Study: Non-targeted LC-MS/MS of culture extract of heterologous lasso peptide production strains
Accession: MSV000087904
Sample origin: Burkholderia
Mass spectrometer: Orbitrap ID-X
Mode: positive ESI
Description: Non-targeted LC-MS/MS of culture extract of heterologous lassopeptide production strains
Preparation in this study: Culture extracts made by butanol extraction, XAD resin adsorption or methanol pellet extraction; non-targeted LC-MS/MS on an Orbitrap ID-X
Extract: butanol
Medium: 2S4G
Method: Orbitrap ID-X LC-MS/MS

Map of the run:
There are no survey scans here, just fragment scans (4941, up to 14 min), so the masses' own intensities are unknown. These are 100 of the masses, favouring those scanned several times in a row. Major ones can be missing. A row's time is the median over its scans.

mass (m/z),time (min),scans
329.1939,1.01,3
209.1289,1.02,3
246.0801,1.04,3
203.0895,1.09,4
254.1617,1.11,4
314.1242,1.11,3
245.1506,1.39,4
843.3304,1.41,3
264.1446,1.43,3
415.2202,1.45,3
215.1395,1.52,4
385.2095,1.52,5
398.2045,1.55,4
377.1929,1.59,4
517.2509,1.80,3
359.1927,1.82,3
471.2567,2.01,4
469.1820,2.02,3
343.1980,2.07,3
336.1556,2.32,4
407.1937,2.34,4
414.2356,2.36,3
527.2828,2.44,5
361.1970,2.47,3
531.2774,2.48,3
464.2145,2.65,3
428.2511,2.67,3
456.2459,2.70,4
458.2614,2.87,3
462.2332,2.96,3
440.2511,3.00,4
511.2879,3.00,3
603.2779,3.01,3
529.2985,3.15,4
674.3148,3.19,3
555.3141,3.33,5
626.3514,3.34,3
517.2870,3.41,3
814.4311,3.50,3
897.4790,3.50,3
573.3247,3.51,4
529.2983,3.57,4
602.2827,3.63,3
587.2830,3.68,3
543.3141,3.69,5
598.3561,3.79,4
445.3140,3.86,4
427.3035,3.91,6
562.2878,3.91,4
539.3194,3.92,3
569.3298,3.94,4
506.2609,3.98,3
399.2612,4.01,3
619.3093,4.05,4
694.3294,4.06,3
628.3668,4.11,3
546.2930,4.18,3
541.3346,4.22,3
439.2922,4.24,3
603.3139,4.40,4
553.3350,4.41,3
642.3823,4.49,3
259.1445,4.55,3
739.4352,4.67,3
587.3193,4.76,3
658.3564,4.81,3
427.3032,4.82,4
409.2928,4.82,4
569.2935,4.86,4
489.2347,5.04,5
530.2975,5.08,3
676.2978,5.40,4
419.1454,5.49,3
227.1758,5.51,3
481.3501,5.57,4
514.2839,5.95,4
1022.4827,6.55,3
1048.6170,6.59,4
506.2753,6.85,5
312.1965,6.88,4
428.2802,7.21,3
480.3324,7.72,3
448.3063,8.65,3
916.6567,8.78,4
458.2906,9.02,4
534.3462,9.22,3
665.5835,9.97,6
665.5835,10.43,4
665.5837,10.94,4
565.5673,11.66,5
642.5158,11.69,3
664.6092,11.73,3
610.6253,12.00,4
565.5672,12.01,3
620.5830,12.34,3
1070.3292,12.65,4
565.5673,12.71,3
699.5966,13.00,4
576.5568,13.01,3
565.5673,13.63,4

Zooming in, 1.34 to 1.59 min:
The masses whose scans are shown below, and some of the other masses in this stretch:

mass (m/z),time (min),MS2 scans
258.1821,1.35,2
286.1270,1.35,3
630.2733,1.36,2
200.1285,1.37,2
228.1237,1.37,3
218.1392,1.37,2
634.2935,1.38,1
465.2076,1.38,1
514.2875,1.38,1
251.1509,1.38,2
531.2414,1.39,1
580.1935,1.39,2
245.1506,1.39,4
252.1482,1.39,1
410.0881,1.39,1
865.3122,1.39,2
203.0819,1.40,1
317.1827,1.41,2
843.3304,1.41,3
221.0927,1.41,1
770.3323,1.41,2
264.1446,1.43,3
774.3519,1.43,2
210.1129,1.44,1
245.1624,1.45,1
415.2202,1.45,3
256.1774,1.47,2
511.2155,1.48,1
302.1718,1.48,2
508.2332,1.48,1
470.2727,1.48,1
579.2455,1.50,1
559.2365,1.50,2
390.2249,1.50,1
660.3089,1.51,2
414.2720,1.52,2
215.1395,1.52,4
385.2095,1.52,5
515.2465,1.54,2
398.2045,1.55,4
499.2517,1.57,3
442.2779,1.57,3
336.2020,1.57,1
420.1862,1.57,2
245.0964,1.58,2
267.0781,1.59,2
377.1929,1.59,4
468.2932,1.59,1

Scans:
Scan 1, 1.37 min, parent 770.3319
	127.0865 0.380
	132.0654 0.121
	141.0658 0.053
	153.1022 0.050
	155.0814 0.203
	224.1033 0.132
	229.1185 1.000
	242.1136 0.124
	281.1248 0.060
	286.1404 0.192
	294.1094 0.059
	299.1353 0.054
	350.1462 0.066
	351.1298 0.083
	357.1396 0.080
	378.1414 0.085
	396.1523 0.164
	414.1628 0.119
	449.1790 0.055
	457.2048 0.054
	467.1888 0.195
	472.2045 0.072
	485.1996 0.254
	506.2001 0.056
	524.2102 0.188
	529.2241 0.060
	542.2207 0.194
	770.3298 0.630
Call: Low-mass fragments fit 155.0814 C7H11N2O2+, 141.0658 C6H9N2O2+, 132.0654 C5H10NO3+, 127.0865 C6H11N2O+. No confident formula. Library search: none.

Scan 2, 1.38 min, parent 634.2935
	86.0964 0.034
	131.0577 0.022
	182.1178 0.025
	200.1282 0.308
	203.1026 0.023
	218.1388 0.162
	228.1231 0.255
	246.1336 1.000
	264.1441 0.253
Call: Ranked ion formulas (unconfirmed): C25H48NO17+ 0.75. Assuming C25H48NO17+: fragment formulas: 264.1441 C11H22NO6+, 246.1336 C11H20NO5+, 228.1231 C11H18NO4+, 218.1388 C10H20NO4+, 200.1282 C10H18NO3+. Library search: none.

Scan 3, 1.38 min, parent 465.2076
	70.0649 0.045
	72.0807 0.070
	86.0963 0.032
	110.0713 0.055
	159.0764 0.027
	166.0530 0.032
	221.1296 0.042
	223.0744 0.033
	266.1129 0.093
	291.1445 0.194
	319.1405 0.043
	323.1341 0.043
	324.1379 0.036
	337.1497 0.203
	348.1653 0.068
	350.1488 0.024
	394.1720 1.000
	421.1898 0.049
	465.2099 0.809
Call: Ion C18H30N6NaO7+, likely [M+Na]+ of C18H30N6O7; structure open. (p = 0.73). Class: Polypeptides. Another ion of the same compound would help confirm this.
Fragment ions: 465.2099 C18H30N6NaO7+ precursor; 394.1720 C17H24N5O6+; 348.1653 C14H23N5NaO4+; 319.1405 C15H19N4O4+; 110.0713 C5H8N3+; 72.0807 C4H10N+; 70.0649 C4H8N+

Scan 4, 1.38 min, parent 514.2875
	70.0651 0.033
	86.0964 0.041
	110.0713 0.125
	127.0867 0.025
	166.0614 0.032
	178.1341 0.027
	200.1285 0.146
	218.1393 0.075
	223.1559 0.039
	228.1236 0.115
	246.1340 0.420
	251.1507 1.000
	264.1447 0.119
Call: Tentative composition C23H40N5O8+. (p = 0.51).
Fragment ions: 251.1507 C12H19N4O2+; 246.1340 C11H20NO5+; 200.1285 C10H18NO3+; 110.0713 C5H8N3+; 86.0964 C5H12N+

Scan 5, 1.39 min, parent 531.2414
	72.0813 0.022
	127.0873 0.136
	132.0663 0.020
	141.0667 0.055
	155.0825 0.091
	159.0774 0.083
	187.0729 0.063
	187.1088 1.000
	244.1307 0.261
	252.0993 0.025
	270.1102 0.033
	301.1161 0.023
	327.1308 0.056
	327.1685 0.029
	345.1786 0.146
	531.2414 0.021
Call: Ion C21H35N6O10+, likely [M+H]+ of C21H34N6O10; structure open. (p = 0.98).
Fragment ions: 531.2414 C21H35N6O10+ precursor; 327.1308 C13H19N4O6+; 187.1088 C8H15N2O3+; 187.0729 C8H7N6+; 159.0774 C6H11N2O3+; 155.0825 C7H11N2O2+; 141.0667 C6H9N2O2+; 127.0873 C6H11N2O+

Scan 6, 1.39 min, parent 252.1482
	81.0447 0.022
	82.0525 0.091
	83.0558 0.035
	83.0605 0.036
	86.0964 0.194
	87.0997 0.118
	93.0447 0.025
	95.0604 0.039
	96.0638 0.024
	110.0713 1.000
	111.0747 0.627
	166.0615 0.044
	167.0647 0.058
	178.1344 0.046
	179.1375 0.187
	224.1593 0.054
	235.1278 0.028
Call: Low-mass fragments fit 110.0713 C5H8N3+, 86.0964 C5H12N+. No confident formula. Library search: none.

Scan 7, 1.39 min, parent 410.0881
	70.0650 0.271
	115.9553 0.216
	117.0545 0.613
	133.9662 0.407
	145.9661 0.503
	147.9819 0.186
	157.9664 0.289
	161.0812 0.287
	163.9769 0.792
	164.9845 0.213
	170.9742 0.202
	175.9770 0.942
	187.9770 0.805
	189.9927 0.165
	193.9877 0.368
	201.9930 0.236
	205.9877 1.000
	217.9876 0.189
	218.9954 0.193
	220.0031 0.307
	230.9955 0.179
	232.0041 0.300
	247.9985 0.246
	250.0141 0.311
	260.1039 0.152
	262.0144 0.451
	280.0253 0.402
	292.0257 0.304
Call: Reads as iron adduct ion (FeC14H26O10+). (p = 0.69)

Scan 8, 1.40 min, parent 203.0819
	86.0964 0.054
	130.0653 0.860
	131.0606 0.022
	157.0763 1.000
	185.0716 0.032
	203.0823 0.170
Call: Ion formula C11H11N2O2+; adduct and structure open. (p = 1.00).
Fragment ions: 203.0823 C11H11N2O2+ precursor; 157.0763 C10H9N2+ (CH2O2 lost); 130.0653 C9H8N+ (C2H3NO2 lost)
Candidates for C11H10N2O2 [M+H]+, with the chance of each: Imino-tryptophan, N=C(Cc1c[nH]c2ccccc12)C(=O)O, p=0.11; other, p=0.89

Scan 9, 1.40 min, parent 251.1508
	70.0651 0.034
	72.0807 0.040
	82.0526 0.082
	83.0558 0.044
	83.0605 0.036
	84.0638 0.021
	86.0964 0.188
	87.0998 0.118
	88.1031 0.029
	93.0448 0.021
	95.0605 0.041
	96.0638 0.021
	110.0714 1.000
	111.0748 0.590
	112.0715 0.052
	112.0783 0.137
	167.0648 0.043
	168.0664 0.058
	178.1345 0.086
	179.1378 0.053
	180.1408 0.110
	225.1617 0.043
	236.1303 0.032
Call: Tentative composition C12H19N4O2+. (p = 0.82). Class: Carboxylic acids and derivatives.
Fragment ions: 178.1345 C10H16N3+ (C2H3NO2 lost); 110.0714 C5H8N3+; 95.0605 C5H7N2+; 86.0964 C5H12N+

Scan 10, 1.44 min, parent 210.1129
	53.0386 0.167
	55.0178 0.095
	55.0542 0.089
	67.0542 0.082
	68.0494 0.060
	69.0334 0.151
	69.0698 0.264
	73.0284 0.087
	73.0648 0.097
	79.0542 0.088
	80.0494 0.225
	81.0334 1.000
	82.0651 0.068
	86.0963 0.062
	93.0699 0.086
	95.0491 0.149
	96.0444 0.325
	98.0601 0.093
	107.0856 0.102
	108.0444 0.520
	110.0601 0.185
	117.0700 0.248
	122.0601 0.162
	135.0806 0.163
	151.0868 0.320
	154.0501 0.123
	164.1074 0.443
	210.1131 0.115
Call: Ion formula C11H16NO3+; adduct and structure open. (p = 1.00).
Fragment ions: 210.1131 C11H16NO3+ precursor; 164.1074 C10H14NO+ (CH2O2 lost); 154.0501 C7H8NO3+ (C4H8 lost); 135.0806 C9H11O+ (C2H5NO2 lost); 122.0601 C7H8NO+ (C4H8O2 lost); 117.0700 C9H9+ (C2H7NO3 lost); 110.0601 C6H8NO+; 108.0444 C6H6NO+; 107.0856 C8H11+; 98.0601 C5H8NO+; 96.0444 C5H6NO+; 95.0491 C6H7O+; 93.0699 C7H9+; 86.0963 C5H12N+; 82.0651 C5H8N+; 81.0334 C5H5O+; 80.0494 C5H6N+; 79.0542 C6H7+; 73.0648 C4H9O+; 73.0284 C3H5O2+; 69.0698 C5H9+; 69.0334 C4H5O+; 68.0494 C4H6N+; 67.0542 C5H7+; 55.0542 C4H7+; 55.0178 C3H3O+; 53.0386 C4H5+

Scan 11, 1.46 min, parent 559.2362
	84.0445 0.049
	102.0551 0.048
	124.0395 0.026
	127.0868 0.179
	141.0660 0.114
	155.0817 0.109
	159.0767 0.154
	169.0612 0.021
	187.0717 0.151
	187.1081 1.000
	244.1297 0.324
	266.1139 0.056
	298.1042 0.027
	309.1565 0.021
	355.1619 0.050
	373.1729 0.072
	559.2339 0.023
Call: Low-mass fragments fit 159.0767 C6H11N2O3+, 155.0817 C7H11N2O2+, 141.0660 C6H9N2O2+, 127.0868 C6H11N2O+. No confident formula. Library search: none.

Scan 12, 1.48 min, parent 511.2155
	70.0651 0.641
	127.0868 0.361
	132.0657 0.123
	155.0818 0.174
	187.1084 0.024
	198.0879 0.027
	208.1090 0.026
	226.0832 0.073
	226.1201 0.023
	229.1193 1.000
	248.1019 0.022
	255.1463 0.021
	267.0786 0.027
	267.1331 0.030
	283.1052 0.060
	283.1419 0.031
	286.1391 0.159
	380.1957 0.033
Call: Tentative composition C21H31N6O9+. (p = 0.68).
Fragment ions: 286.1391 C12H20N3O5+; 226.0832 C9H12N3O4+; 155.0818 C7H11N2O2+; 132.0657 C5H10NO3+; 127.0868 C6H11N2O+; 70.0651 C4H8N+

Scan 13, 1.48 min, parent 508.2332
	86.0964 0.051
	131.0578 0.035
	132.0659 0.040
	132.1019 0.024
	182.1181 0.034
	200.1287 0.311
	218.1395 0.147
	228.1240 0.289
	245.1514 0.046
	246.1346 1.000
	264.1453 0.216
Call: Ranked ion formulas (unconfirmed): C29H34NO7+ 0.86. Assuming C29H34NO7+: assigned product ions: 264.1453 C11H22NO6+, 246.1346 C11H20NO5+, 228.1240 C11H18NO4+, 218.1395 C10H20NO4+, 200.1287 C10H18NO3+, 86.0964 C5H12N+. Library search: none.

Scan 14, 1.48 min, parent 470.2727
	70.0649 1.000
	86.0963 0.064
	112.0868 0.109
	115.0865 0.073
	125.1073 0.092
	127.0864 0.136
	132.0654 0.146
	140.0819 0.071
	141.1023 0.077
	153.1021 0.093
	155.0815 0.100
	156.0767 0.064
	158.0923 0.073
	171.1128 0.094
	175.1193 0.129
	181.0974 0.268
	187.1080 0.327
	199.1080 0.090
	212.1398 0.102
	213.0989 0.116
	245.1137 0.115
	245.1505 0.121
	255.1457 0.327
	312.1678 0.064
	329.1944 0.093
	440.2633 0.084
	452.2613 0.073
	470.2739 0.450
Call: Ion C20H36N7O6+, likely [M+H]+ of C20H35N7O6; structure open. (p = 0.97). Class: Polypeptides.
Fragment ions: 470.2739 C20H36N7O6+ precursor; 452.2613 C20H34N7O5+ (H2O lost); 440.2633 C19H34N7O5+ (CH2O lost); 329.1944 C13H25N6O4+; 255.1457 C11H19N4O3+; 245.1137 C10H17N2O5+; 213.0989 C8H13N4O3+; 212.1398 C10H18N3O2+; 199.1080 C9H15N2O3+; 187.1080 C8H15N2O3+; 181.0974 C9H13N2O2+; 175.1193 C6H15N4O2+; 171.1128 C8H15N2O2+; 158.0923 C6H12N3O2+; 156.0767 C6H10N3O2+; 155.0815 C7H11N2O2+; 153.1021 C8H13N2O+; 141.1023 C7H13N2O+; 140.0819 C6H10N3O+; 132.0654 C5H10NO3+; 127.0864 C6H11N2O+; 125.1073 C7H13N2+; 115.0865 C5H11N2O+; 112.0868 C5H10N3+; 86.0963 C5H12N+; 70.0649 C4H8N+

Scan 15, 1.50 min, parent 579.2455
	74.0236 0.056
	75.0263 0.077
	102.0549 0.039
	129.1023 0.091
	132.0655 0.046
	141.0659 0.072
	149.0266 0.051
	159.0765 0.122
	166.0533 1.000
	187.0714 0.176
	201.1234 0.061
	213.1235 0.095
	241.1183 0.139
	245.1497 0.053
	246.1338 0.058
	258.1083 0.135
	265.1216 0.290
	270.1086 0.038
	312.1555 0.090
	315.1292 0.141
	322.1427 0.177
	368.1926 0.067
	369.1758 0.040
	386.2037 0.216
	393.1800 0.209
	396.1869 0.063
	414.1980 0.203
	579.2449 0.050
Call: Ion C22H39N6O10S+, likely [M+H]+ of C22H38N6O10S; structure open. (p = 0.80).
Fragment ions: 579.2449 C22H39N6O10S+ precursor; 414.1980 C17H28N5O7+; 393.1800 C15H29N4O6S+; 322.1427 C12H24N3O5S+; 312.1555 C14H22N3O5+; 258.1083 C10H16N3O5+; 246.1338 C11H20NO5+; 245.1497 C11H21N2O4+; 241.1183 C11H17N2O4+; 213.1235 C10H17N2O3+; 201.1234 C9H17N2O3+; 187.0714 C7H11N2O4+; 166.0533 C5H12NO3S+; 159.0765 C6H11N2O3+; 149.0266 C5H9O3S+; 141.0659 C6H9N2O2+; 132.0655 C5H10NO3+; 129.1023 C6H13N2O+; 75.0263 C3H7S+; 74.0236 C2H4NO2+

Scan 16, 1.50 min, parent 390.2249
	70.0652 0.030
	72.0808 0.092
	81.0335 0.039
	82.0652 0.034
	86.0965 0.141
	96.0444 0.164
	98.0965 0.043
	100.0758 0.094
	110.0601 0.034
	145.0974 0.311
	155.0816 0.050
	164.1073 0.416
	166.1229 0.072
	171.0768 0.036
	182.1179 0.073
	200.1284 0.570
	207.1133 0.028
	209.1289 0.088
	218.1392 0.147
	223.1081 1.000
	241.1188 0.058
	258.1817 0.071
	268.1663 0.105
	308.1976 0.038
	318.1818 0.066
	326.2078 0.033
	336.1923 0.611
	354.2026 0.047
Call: Losses from the precursor: 3 H2O to 336.1923. Low-mass fragments fit 166.1229 C10H16NO+, 164.1073 C10H14NO+, 145.0974 C6H13N2O2+, 100.0758 C5H10NO+, 96.0444 C5H6NO+, 86.0965 C5H12N+, 72.0808 C4H10N+. No confident formula. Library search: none.

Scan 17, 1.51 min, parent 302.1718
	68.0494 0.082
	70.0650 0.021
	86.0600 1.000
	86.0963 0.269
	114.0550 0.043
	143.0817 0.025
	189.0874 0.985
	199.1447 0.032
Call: Ion C13H24N3O5+, likely [M+H]+ of C13H23N3O5; structure open. (p = 1.00). Class: Carboxylic acids and derivatives.
Fragment ions: 189.0874 C7H13N2O4+; 114.0550 C5H8NO2+; 86.0963 C5H12N+; 86.0600 C4H8NO+; 68.0494 C4H6N+
Candidates for C13H23N3O5 [M+H]+, with the chance of each: CC(C)CC(N)C(=O)N1CC(O)CC1C(=O)NCC(=O)O (in silico), p=0.09; CCC(C)C(N)C(=O)N1CC(O)CC1C(=O)NCC(=O)O (in silico), p=0.06; other, p=0.85

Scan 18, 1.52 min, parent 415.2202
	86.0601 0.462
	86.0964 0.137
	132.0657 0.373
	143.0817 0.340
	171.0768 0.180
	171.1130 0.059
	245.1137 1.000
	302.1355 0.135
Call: Ion C18H31N4O7+, likely [M+H]+ of C18H30N4O7; structure open. (p = 0.95).
Fragment ions: 302.1355 C12H20N3O6+; 245.1137 C10H17N2O5+; 171.1130 C8H15N2O2+; 171.0768 C7H11N2O3+; 143.0817 C6H11N2O2+; 132.0657 C5H10NO3+; 86.0964 C5H12N+; 86.0601 C4H8NO+
Candidates for C18H30N4O7 [M+H]+, with the chance of each: CCC(C)C(N)C(=O)NCC(=O)N1CC(O)CC1C(=O)N1CC(O)CC1C(=O)O (in silico), p=0.16; other, p=0.84

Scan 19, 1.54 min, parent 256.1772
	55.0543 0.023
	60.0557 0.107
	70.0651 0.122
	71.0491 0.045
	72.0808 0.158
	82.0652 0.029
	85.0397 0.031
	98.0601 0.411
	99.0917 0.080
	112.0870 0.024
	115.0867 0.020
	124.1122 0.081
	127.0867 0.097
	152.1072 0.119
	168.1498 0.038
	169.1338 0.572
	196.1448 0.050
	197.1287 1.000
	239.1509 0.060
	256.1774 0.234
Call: Ion C11H22N5O2+, likely [M+H]+ of C11H21N5O2; structure open. (p = 0.99). Class: Carboxylic acids and derivatives.
Fragment ions: 256.1774 C11H22N5O2+ precursor; 239.1509 C11H19N4O2+ (NH3 lost); 197.1287 C10H17N2O2+ (CH5N3 lost); 196.1448 C10H18N3O+ (CH4N2O lost); 169.1338 C9H17N2O+ (C2H5N3O lost); 152.1072 C9H14NO+; 127.0867 C6H11N2O+; 124.1122 C8H14N+; 99.0917 C5H11N2+; 98.0601 C5H8NO+; 72.0808 C4H10N+; 71.0491 C4H7O+; 70.0651 C4H8N+
Candidates for C11H21N5O2 [M+H]+, with the chance of each: CC(C)C1NC(=O)C(CCCNC(=N)N)NC1=O (in silico), p=0.20; other, p=0.80

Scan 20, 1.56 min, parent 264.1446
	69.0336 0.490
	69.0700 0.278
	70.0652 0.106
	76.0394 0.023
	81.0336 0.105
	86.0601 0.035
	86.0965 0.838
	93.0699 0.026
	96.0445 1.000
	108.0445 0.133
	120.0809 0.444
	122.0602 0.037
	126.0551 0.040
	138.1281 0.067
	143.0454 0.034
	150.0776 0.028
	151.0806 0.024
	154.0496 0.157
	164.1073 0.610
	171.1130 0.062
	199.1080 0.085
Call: Tentative composition C11H22NO6+. (p = 0.57).
Fragment ions: 164.1073 C10H14NO+; 138.1281 C9H16N+; 126.0551 C6H8NO2+; 120.0809 C8H10N+; 108.0445 C6H6NO+; 96.0445 C5H6NO+; 86.0965 C5H12N+; 81.0336 C5H5O+; 70.0652 C4H8N+; 69.0700 C5H9+; 69.0336 C4H5O+

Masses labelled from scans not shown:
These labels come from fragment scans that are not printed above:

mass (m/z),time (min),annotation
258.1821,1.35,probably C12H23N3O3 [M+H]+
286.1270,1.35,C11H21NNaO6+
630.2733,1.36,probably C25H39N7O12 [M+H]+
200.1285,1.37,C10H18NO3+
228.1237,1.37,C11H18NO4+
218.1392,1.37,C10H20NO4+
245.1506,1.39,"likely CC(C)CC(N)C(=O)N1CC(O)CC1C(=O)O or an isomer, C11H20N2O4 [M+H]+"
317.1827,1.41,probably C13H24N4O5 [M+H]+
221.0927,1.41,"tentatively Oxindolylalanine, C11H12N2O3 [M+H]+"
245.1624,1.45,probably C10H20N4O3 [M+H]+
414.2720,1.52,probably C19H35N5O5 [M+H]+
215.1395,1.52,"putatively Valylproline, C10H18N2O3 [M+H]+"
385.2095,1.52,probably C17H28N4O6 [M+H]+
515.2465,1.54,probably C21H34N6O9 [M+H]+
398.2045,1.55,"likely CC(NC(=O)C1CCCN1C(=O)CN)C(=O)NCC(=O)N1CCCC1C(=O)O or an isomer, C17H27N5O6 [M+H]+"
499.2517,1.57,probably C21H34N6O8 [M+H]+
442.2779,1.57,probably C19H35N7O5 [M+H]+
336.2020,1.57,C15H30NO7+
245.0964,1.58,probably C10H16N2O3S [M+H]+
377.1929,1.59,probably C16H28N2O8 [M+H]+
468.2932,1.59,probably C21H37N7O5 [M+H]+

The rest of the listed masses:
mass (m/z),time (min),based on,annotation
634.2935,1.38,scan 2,not assigned
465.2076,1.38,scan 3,probably C18H30N6O7 [M+Na]+
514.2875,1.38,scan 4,tentatively C23H40N5O8+
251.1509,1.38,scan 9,tentatively C12H19N4O2+
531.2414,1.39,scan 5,probably C21H34N6O10 [M+H]+
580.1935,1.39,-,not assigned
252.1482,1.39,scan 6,not assigned
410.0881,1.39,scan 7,probably an iron adduct ion
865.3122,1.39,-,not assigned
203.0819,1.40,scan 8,C11H11N2O2+
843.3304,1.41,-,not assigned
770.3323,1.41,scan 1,not assigned
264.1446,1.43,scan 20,tentatively C11H22NO6+
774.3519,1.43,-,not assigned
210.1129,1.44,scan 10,C11H16NO3+
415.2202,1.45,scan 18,probably C18H30N4O7 [M+H]+
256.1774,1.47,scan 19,probably C11H21N5O2 [M+H]+
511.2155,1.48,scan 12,tentatively C21H31N6O9+
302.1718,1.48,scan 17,probably C13H23N3O5 [M+H]+
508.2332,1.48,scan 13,not assigned
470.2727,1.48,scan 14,probably C20H35N7O6 [M+H]+
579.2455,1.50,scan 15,probably C22H38N6O10S [M+H]+
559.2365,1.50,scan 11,not assigned
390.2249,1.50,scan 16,not assigned
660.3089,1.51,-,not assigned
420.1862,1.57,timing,probably [M+Na]+ of the molecule that gives 398.2045 (C17H27N5O6)
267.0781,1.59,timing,probably [M+Na]+ of the molecule that gives 245.0964 (C10H16N2O3S)

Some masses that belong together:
- At 1.55 min, 2 masses probably come from one molecule, likely CC(NC(=O)C1CCCN1C(=O)CN)C(=O)NCC(=O)N1CCCC1C(=O)O or an isomer (C17H27N5O6): 398.2045 [M+H]+ and 420.1862 [M+Na]+.
- At 1.58 min, 2 masses probably come from one molecule, C10H16N2O3S: 245.0964 [M+H]+ and 267.0781 [M+Na]+.